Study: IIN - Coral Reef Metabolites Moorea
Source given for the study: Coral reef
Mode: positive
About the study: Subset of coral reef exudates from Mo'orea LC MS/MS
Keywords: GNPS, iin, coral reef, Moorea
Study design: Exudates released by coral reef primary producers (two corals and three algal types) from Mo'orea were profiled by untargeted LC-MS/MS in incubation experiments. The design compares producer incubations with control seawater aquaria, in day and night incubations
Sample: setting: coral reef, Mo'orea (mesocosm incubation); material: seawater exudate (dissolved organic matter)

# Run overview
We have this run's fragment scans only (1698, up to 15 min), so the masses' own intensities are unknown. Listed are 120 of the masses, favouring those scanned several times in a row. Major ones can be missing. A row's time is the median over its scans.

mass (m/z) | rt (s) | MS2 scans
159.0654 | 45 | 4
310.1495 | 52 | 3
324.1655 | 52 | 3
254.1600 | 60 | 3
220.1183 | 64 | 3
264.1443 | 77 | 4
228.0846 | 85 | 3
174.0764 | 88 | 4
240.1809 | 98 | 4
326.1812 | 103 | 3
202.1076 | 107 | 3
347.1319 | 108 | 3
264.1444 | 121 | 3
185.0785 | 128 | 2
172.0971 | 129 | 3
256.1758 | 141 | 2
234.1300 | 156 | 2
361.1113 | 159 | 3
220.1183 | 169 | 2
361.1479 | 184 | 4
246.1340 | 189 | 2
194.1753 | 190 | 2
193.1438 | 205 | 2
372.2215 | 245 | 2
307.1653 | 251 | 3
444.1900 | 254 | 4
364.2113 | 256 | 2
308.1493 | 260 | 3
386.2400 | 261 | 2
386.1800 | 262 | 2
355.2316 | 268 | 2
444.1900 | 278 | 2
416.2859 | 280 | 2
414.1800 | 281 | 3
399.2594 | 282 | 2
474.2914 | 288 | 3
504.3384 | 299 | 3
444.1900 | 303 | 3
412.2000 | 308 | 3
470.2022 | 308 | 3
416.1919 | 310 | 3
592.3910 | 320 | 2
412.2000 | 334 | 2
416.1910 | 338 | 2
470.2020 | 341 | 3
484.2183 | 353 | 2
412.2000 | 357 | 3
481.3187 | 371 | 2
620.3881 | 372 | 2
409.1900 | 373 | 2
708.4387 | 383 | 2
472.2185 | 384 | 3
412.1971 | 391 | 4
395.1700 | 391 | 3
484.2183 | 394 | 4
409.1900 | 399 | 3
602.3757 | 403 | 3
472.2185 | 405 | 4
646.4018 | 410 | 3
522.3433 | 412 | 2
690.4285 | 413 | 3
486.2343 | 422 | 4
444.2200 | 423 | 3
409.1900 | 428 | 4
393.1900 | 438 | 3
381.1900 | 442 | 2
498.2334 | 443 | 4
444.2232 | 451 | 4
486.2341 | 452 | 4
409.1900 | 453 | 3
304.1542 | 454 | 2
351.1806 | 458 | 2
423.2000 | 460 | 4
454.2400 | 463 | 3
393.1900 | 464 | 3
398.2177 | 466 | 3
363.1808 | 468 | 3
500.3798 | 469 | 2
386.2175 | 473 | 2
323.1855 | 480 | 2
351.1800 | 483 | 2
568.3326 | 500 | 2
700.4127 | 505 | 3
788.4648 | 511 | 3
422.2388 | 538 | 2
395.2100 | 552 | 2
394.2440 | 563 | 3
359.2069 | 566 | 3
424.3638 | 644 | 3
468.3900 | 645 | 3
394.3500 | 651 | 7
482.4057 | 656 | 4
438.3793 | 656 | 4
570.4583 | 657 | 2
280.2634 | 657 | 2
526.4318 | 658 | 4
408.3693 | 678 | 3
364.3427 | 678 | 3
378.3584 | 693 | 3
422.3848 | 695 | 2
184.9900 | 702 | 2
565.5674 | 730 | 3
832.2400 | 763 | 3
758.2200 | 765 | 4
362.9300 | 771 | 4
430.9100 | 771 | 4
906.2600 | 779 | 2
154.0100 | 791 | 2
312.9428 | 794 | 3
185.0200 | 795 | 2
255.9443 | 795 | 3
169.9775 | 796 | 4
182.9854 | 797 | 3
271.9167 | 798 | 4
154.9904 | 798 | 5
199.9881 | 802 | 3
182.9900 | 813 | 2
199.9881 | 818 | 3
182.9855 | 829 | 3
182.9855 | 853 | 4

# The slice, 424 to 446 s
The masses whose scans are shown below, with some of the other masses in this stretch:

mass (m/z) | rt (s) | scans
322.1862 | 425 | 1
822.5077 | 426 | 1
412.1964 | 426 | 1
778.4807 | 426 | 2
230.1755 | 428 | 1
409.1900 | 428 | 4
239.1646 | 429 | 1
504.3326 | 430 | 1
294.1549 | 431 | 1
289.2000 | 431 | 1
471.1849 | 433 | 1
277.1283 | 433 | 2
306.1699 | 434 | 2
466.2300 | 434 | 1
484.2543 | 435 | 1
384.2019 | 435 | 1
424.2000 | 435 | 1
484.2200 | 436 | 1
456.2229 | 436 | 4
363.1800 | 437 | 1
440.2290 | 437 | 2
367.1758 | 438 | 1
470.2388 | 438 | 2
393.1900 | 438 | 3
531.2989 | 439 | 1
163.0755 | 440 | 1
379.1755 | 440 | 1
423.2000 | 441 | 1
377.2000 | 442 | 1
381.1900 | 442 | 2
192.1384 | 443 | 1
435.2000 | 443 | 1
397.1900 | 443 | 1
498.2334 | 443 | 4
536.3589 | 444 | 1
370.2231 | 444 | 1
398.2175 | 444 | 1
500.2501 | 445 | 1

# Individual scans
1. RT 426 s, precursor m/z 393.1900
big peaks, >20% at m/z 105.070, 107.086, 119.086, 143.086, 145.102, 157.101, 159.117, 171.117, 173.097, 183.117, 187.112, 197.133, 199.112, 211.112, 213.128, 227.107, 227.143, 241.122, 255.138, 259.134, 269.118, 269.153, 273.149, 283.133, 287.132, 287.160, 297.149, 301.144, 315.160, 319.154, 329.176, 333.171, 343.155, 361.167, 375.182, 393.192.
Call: C21H29O7+; most likely C21H28O7 as [M+H]+. No structure assigned.
Peak formulas, by exact mass: 393.192 C21H29O7+ precursor; 375.182 C21H27O6+ (H2O lost); 343.155 C20H23O5+; 333.171 C19H25O5+ (C2H4O2 lost); 329.176 C20H25O4+ (CH2O2 + H2O lost); 319.154 C18H23O5+ (C3H6O2 lost); 315.160 C19H23O4+ (C2H6O3 lost); 301.144 C18H21O4+ (C3H8O3 lost); 297.149 C19H21O3+; 283.133 C18H19O3+; 273.149 C17H21O3+; 269.153 C18H21O2+; 259.134 C16H19O3+; 255.138 C17H19O2+; 241.122 C16H17O2+; 227.143 C16H19O+; 227.107 C15H15O2+; 213.128 C15H17O+; 211.112 C15H15O+; 199.112 C14H15O+; 197.133 C15H17+; 187.112 C13H15O+; 183.117 C14H15+; 173.097 C12H13O+; 171.117 C13H15+; 159.117 C12H15+; 157.101 C12H13+; 145.102 C11H13+; 143.086 C11H11+; 119.086 C9H11+; 107.086 C8H11+; 105.070 C8H9+

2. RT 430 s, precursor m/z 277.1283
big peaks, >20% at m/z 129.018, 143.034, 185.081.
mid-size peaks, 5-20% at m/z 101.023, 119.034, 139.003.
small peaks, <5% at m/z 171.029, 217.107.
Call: Tentatively CCCCOC(=O)CC(O)(CC(=O)OC)C(=O)OC (C12H20O7, [M+H]+). Class: Carboxylic acids and derivatives.
Ranked candidates for C12H20O7 [M+H]+: CCCCOC(=O)CC(O)(CC(=O)OC)C(=O)OC: 0.50; none of these: 0.50
Peak formulas, by exact mass: 217.107 C10H17O5+ (C2H4O2 lost); 185.081 C9H13O4+ (C3H8O3 lost); 143.034 C6H7O4+; 129.018 C5H5O4+; 119.034 C4H7O4+; 101.023 C4H5O3+

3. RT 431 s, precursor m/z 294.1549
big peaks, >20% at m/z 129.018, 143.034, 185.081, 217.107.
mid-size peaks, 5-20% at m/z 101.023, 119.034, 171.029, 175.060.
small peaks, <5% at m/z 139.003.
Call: Elutes with scan 2, and the two masses fit one molecule, C12H20O7, as [M+H]+ there and [M+NH4]+ here. Tentatively CCCCOC(=O)CC(O)(CC(=O)OC)C(=O)OC (C12H20O7, [M+NH4]+). Class: Carboxylic acids and derivatives.
Ranked candidates for C12H20O7 [M+NH4]+: CCCCOC(=O)CC(O)(CC(=O)OC)C(=O)OC: 0.64; none of these: 0.36
Peak formulas, by exact mass: 217.107 C10H17O5+ (C2H7NO2 lost); 185.081 C9H13O4+; 175.060 C7H11O5+; 143.034 C6H7O4+; 129.018 C5H5O4+; 119.034 C4H7O4+; 101.023 C4H5O3+

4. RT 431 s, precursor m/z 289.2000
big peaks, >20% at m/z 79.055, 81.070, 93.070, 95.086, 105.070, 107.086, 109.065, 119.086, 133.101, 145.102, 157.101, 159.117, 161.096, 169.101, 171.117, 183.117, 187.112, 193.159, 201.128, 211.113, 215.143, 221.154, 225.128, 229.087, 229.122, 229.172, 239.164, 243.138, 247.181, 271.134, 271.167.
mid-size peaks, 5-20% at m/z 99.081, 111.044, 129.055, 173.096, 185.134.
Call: C15H29O5+; most likely C15H28O5 as [M+H]+. No structure assigned. A better scan would help confirm this.
Peak formulas, by exact mass: 239.164 C14H23O3+; 221.154 C14H21O2+; 201.128 C14H17O+; 193.159 C13H21O+; 187.112 C13H15O+; 185.134 C14H17+; 173.096 C12H13O+; 171.117 C13H15+; 159.117 C12H15+; 157.101 C12H13+; 145.102 C11H13+; 133.101 C10H13+; 129.055 C6H9O3+; 119.086 C9H11+; 111.044 C6H7O2+; 109.065 C7H9O+; 107.086 C8H11+; 105.070 C8H9+; 99.081 C6H11O+; 95.086 C7H11+; 93.070 C7H9+; 81.070 C6H9+; 79.055 C6H7+

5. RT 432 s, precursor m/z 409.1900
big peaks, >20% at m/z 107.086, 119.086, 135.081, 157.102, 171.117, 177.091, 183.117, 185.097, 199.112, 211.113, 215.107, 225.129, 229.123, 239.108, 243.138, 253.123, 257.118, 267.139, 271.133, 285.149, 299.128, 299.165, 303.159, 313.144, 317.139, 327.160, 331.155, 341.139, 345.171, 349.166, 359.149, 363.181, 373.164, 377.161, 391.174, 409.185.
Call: Reads as calcium adduct ion (CaC17H36NO5Cl+).

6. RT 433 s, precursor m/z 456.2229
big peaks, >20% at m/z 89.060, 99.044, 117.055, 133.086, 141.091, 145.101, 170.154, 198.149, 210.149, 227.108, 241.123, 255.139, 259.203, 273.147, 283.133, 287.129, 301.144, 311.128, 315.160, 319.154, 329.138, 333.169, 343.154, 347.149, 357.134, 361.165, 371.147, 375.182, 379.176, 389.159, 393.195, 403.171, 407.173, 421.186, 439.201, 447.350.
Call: Ion formula probably C22H34NO9+.
Peak formulas, by exact mass: 421.186 C22H29O8+ (H2O + NH3 lost); 389.159 C21H25O7+; 379.176 C20H27O7+ (C2H7NO2 lost); 375.182 C21H27O6+; 361.165 C20H25O6+; 357.134 C20H21O6+; 347.149 C19H23O6+; 343.154 C20H23O5+; 333.169 C19H25O5+; 329.138 C19H21O5+; 319.154 C18H23O5+; 315.160 C19H23O4+; 311.128 C19H19O4+; 241.123 C16H17O2+; 210.149 C12H20NO2+; 198.149 C11H20NO2+; 170.154 C10H20NO+; 145.101 C11H13+; 141.091 C8H13O2+; 133.086 C6H13O3+; 117.055 C5H9O3+; 99.044 C5H7O2+; 89.060 C4H9O2+

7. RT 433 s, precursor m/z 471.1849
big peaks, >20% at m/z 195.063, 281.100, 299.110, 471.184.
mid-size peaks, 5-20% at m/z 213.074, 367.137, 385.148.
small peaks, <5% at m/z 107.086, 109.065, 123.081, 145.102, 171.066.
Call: [M+Na]+ of C20H32O11, probably CC(O)CC(=O)OC(C)CC(=O)OC(C)CC(=O)OC(C)CC(=O)OC(C)CC(=O)O. Class: Carboxylic acids and derivatives.
Ranked candidates for C20H32O11 [M+Na]+: CC(O)CC(=O)OC(C)CC(=O)OC(C)CC(=O)OC(C)CC(=O)OC(C)CC(=O)O: 0.76; none of these: 0.24
Peak formulas, by exact mass: 471.184 C20H32NaO11+ precursor; 385.148 C16H26NaO9+ (C4H6O2 lost); 367.137 C16H24NaO8+; 299.110 C12H20NaO7+; 281.100 C12H18NaO6+; 213.074 C8H14NaO5+; 195.063 C8H12NaO4+; 145.102 C11H13+; 123.081 C8H11O+; 109.065 C7H9O+; 107.086 C8H11+

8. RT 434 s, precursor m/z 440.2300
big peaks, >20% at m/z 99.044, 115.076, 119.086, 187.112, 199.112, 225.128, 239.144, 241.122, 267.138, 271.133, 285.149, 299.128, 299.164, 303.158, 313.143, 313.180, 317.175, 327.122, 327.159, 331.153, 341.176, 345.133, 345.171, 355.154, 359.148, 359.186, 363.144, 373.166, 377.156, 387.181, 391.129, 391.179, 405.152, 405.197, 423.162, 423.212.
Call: C22H34NO8+; most likely C22H30O8 as [M+NH4]+. No structure assigned.
Peak formulas, by exact mass: 387.181 C22H27O6+ (2 H2O + NH3 lost); 373.166 C21H25O6+; 363.144 C19H23O7+; 359.186 C21H27O5+; 359.148 C20H23O6+; 355.154 C21H23O5+; 345.171 C20H25O5+; 345.133 C19H21O6+; 341.176 C21H25O4+; 331.153 C19H23O5+; 327.159 C20H23O4+; 327.122 C19H19O5+; 317.175 C19H25O4+; 313.180 C20H25O3+; 313.143 C19H21O4+; 303.158 C18H23O4+; 299.164 C19H23O3+; 241.122 C16H17O2+; 239.144 C17H19O+; 225.128 C16H17O+; 199.112 C14H15O+; 187.112 C13H15O+; 119.086 C9H11+; 115.076 C6H11O2+; 99.044 C5H7O2+

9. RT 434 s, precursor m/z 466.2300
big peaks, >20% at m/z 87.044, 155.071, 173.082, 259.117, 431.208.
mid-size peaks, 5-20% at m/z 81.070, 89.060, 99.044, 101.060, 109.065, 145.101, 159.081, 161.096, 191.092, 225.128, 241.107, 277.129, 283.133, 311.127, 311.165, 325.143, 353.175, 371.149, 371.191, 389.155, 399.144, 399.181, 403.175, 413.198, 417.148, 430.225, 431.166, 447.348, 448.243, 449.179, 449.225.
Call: Elutes with scan 7, and the two masses fit one molecule, C20H32O11, as [M+Na]+ there and [M+NH4]+ here. The ion is then C20H36NO11+.
Ranked candidates for C20H32O11 [M+NH4]+: CC(O)CC(=O)OC(C)CC(=O)OC(C)CC(=O)OC(C)CC(=O)OC(C)CC(=O)O: 0.21; none of these: 0.79
Peak formulas, by exact mass: 371.191 C15H31O10+ (C5H5NO lost); 277.129 C12H21O7+; 259.117 C12H19O6+; 241.107 C12H17O5+; 225.128 C16H17O+; 191.092 C8H15O5+; 173.082 C8H13O4+; 161.096 C11H13O+; 159.081 C11H11O+; 155.071 C8H11O3+; 145.101 C11H13+; 109.065 C7H9O+; 101.060 C5H9O2+; 99.044 C5H7O2+; 89.060 C4H9O2+; 87.044 C4H7O2+; 81.070 C6H9+

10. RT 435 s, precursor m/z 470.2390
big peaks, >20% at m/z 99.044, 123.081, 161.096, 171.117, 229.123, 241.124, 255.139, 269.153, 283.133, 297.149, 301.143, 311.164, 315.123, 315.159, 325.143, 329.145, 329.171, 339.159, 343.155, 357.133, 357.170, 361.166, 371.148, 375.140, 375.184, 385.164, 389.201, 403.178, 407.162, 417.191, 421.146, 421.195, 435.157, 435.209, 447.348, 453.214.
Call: C23H36NO9+; most likely C23H32O9 as [M+NH4]+. No structure assigned.

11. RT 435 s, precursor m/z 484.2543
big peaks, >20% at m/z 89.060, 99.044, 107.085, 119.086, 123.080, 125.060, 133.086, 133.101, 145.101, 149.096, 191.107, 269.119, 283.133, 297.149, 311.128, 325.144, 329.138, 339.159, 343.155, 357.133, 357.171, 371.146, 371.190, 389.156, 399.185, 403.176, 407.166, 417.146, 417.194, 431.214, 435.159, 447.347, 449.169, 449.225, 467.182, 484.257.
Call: Ion formula C24H38NO9+; adduct and structure open.

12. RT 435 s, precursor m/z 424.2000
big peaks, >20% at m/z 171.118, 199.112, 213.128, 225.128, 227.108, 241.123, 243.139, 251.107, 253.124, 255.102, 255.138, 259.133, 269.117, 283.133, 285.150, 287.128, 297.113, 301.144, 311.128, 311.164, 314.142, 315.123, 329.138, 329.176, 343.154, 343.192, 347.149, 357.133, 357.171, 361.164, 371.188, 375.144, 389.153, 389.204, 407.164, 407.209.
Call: By mass alone: 171.118 C13H15+. Tentative formulas, best first: C20H31N3O5P+ 0.11.

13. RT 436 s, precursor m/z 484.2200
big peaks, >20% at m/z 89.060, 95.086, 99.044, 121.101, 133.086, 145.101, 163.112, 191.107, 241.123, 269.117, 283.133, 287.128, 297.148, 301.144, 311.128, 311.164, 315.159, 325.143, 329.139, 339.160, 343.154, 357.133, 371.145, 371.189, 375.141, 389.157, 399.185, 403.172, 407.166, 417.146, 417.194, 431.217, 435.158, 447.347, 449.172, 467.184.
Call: Ion formula C23H34NO10+; adduct and structure open. A better scan would help confirm this.
Peak formulas, by exact mass: 431.217 C20H33NO9+•; 357.133 C20H21O6+; 343.154 C20H23O5+; 339.160 C21H23O4+; 325.143 C20H21O4+; 315.159 C19H23O4+; 311.164 C20H23O3+; 301.144 C18H21O4+; 287.128 C17H19O4+; 241.123 C16H17O2+; 191.107 C12H15O2+; 163.112 C11H15O+; 145.101 C11H13+; 133.086 C6H13O3+; 121.101 C9H13+; 99.044 C5H7O2+; 95.086 C7H11+; 89.060 C4H9O2+

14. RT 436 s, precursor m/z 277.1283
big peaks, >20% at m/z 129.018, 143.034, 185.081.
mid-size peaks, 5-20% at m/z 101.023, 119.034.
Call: Tentatively CCCCOC(=O)CC(O)(CC(=O)OC)C(=O)OC (C12H20O7, [M+H]+). Class: Carboxylic acids and derivatives.
Ranked candidates for C12H20O7 [M+H]+: CCCCOC(=O)CC(O)(CC(=O)OC)C(=O)OC: 0.50; none of these: 0.50
Peak formulas, by exact mass: 185.081 C9H13O4+ (C3H8O3 lost); 143.034 C6H7O4+; 129.018 C5H5O4+; 119.034 C4H7O4+; 101.023 C4H5O3+

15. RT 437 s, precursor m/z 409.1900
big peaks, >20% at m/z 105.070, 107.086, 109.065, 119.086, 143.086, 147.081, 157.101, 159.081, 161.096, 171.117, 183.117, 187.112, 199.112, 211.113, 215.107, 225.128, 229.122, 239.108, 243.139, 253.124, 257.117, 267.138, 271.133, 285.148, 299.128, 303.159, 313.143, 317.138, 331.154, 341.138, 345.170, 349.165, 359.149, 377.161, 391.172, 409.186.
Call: Reads as calcium adduct ion (CaC17H36NO5Cl+).

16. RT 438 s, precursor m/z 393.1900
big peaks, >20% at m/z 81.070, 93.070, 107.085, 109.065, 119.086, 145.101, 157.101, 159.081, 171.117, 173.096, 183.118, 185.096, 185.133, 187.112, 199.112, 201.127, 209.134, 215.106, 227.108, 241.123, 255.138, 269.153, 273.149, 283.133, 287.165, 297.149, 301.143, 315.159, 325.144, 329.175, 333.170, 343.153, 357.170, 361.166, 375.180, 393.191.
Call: C21H29O7+; most likely C21H28O7 as [M+H]+. No structure assigned.
Peak formulas, by exact mass: 393.191 C21H29O7+ precursor; 375.180 C21H27O6+ (H2O lost); 361.166 C20H25O6+ (CH4O lost); 357.170 C21H25O5+ (2 H2O lost); 343.153 C20H23O5+; 333.170 C19H25O5+ (C2H4O2 lost); 329.175 C20H25O4+ (CH2O2 + H2O lost); 325.144 C20H21O4+; 315.159 C19H23O4+ (C2H6O3 lost); 301.143 C18H21O4+ (C3H8O3 lost); 297.149 C19H21O3+; 287.165 C18H23O3+; 283.133 C18H19O3+; 273.149 C17H21O3+; 269.153 C18H21O2+; 255.138 C17H19O2+; 241.123 C16H17O2+; 227.108 C15H15O2+; 215.106 C14H15O2+; 201.127 C14H17O+; 199.112 C14H15O+; 187.112 C13H15O+; 185.133 C14H17+; 185.096 C13H13O+; 173.096 C12H13O+; 171.117 C13H15+; 159.081 C11H11O+; 157.101 C12H13+; 145.101 C11H13+; 119.086 C9H11+; 109.065 C7H9O+; 107.085 C8H11+; 93.070 C7H9+; 81.070 C6H9+

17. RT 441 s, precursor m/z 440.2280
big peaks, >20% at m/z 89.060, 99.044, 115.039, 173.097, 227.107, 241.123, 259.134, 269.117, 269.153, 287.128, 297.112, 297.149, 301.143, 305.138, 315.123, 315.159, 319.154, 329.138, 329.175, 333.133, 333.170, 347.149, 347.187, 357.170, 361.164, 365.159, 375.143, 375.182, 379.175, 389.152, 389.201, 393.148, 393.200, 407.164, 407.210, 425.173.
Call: Ion formula probably C22H34NO8+.
Peak formulas, by exact mass: 379.175 C20H27O7+ (C2H7NO lost); 375.182 C21H27O6+; 365.159 C19H25O7+ (C3H9NO lost); 361.164 C20H25O6+; 357.170 C21H25O5+; 347.187 C20H27O5+ (C2H7NO3 lost); 347.149 C19H23O6+; 333.170 C19H25O5+; 329.175 C20H25O4+; 329.138 C19H21O5+; 319.154 C18H23O5+; 315.159 C19H23O4+; 305.138 C17H21O5+; 297.149 C19H21O3+; 259.134 C16H19O3+; 241.123 C16H17O2+; 227.107 C15H15O2+; 173.097 C12H13O+; 115.039 C5H7O3+; 99.044 C5H7O2+; 89.060 C4H9O2+

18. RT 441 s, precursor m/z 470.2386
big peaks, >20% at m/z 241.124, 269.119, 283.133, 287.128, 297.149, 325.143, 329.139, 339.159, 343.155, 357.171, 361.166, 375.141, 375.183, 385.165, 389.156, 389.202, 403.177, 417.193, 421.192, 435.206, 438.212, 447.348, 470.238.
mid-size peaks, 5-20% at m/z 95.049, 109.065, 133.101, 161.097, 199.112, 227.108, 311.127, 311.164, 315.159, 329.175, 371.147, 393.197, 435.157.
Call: Ion formula C23H36NO9+; adduct and structure open.

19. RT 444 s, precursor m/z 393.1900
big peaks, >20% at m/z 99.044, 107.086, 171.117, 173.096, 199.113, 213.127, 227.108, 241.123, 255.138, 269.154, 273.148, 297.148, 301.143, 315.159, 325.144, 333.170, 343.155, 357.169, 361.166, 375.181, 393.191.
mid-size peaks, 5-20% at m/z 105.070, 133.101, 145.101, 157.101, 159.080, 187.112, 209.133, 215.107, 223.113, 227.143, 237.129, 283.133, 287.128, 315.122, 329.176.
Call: C21H29O7+; most likely C21H28O7 as [M+H]+. No structure assigned.
Peak formulas, by exact mass: 393.191 C21H29O7+ precursor; 375.181 C21H27O6+ (H2O lost); 361.166 C20H25O6+ (CH4O lost); 357.169 C21H25O5+ (2 H2O lost); 343.155 C20H23O5+; 333.170 C19H25O5+ (C2H4O2 lost); 329.176 C20H25O4+ (CH2O2 + H2O lost); 325.144 C20H21O4+; 315.159 C19H23O4+ (C2H6O3 lost); 315.122 C18H19O5+; 301.143 C18H21O4+ (C3H8O3 lost); 297.148 C19H21O3+; 287.128 C17H19O4+; 283.133 C18H19O3+; 273.148 C17H21O3+; 269.154 C18H21O2+; 255.138 C17H19O2+; 241.123 C16H17O2+; 227.143 C16H19O+; 227.108 C15H15O2+; 215.107 C14H15O2+; 213.127 C15H17O+; 209.133 C16H17+; 199.113 C14H15O+; 187.112 C13H15O+; 173.096 C12H13O+; 171.117 C13H15+; 159.080 C11H11O+; 157.101 C12H13+; 145.101 C11H13+; 133.101 C10H13+; 107.086 C8H11+; 105.070 C8H9+; 99.044 C5H7O2+

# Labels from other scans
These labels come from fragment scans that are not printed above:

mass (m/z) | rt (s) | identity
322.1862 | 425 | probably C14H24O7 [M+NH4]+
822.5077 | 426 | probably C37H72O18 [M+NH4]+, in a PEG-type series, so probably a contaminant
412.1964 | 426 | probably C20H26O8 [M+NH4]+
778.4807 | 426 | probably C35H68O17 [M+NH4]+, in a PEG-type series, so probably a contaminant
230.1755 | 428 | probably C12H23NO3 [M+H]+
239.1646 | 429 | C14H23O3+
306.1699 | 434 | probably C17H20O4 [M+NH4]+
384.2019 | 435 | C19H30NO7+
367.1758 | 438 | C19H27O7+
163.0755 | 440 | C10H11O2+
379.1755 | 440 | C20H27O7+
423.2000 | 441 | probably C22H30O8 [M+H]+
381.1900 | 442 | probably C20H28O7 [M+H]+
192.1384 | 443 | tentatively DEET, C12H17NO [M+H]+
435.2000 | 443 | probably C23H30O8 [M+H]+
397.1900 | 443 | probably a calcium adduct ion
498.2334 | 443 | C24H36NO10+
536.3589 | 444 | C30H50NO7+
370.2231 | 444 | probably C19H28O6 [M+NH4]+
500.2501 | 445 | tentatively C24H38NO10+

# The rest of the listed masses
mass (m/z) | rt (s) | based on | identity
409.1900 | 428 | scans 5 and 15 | probably a calcium adduct ion
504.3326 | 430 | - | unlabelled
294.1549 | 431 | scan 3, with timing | probably [M+NH4]+ of the molecule that gives 277.1283 (tentatively CCCCOC(=O)CC(O)(CC(=O)OC)C(=O)OC), usually a lab contaminant
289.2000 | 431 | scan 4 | probably C15H28O5 [M+H]+
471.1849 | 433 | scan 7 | likely CC(O)CC(=O)OC(C)CC(=O)OC(C)CC(=O)OC(C)CC(=O)OC(C)CC(=O)O, C20H32O11 [M+Na]+
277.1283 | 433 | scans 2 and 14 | tentatively CCCCOC(=O)CC(O)(CC(=O)OC)C(=O)OC, C12H20O7 [M+H]+, usually a lab contaminant
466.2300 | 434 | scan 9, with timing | probably [M+NH4]+ of the molecule that gives 471.1849 (C20H32O11)
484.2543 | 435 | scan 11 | probably C24H38NO9+
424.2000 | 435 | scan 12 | unlabelled
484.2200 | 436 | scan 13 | probably C23H34NO10+
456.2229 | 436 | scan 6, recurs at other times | tentatively C22H34NO9+ (perhaps background, or a peak's tail)
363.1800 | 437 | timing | probably [M+H-H2O]+ of the molecule that gives 381.1900 (C20H28O7)
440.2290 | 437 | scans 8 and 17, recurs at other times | probably C22H30O8 [M+NH4]+ (perhaps background, or a peak's tail)
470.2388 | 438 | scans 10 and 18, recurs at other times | probably C23H32O9 [M+NH4]+ (perhaps background, or a peak's tail)
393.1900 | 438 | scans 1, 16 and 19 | probably C21H28O7 [M+H]+
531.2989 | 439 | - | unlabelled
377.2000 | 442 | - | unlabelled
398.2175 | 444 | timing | probably [M+NH4]+ of the molecule that gives 381.1900 (C20H28O7)

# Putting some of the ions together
- At 433 s, 2 masses probably come from one molecule, likely CC(O)CC(=O)OC(C)CC(=O)OC(C)CC(=O)OC(C)CC(=O)OC(C)CC(=O)O (C20H32O11): 471.1849 [M+Na]+ and 466.2300 [M+NH4]+.
- At 433 s, 2 masses probably come from one molecule, tentatively CCCCOC(=O)CC(O)(CC(=O)OC)C(=O)OC (C12H20O7), usually a lab contaminant: 277.1283 [M+H]+ and 294.1549 [M+NH4]+.
- At 442 s, 3 masses probably come from one molecule, C20H28O7: 381.1900 [M+H]+, 398.2175 [M+NH4]+ and 363.1800 [M+H-H2O]+.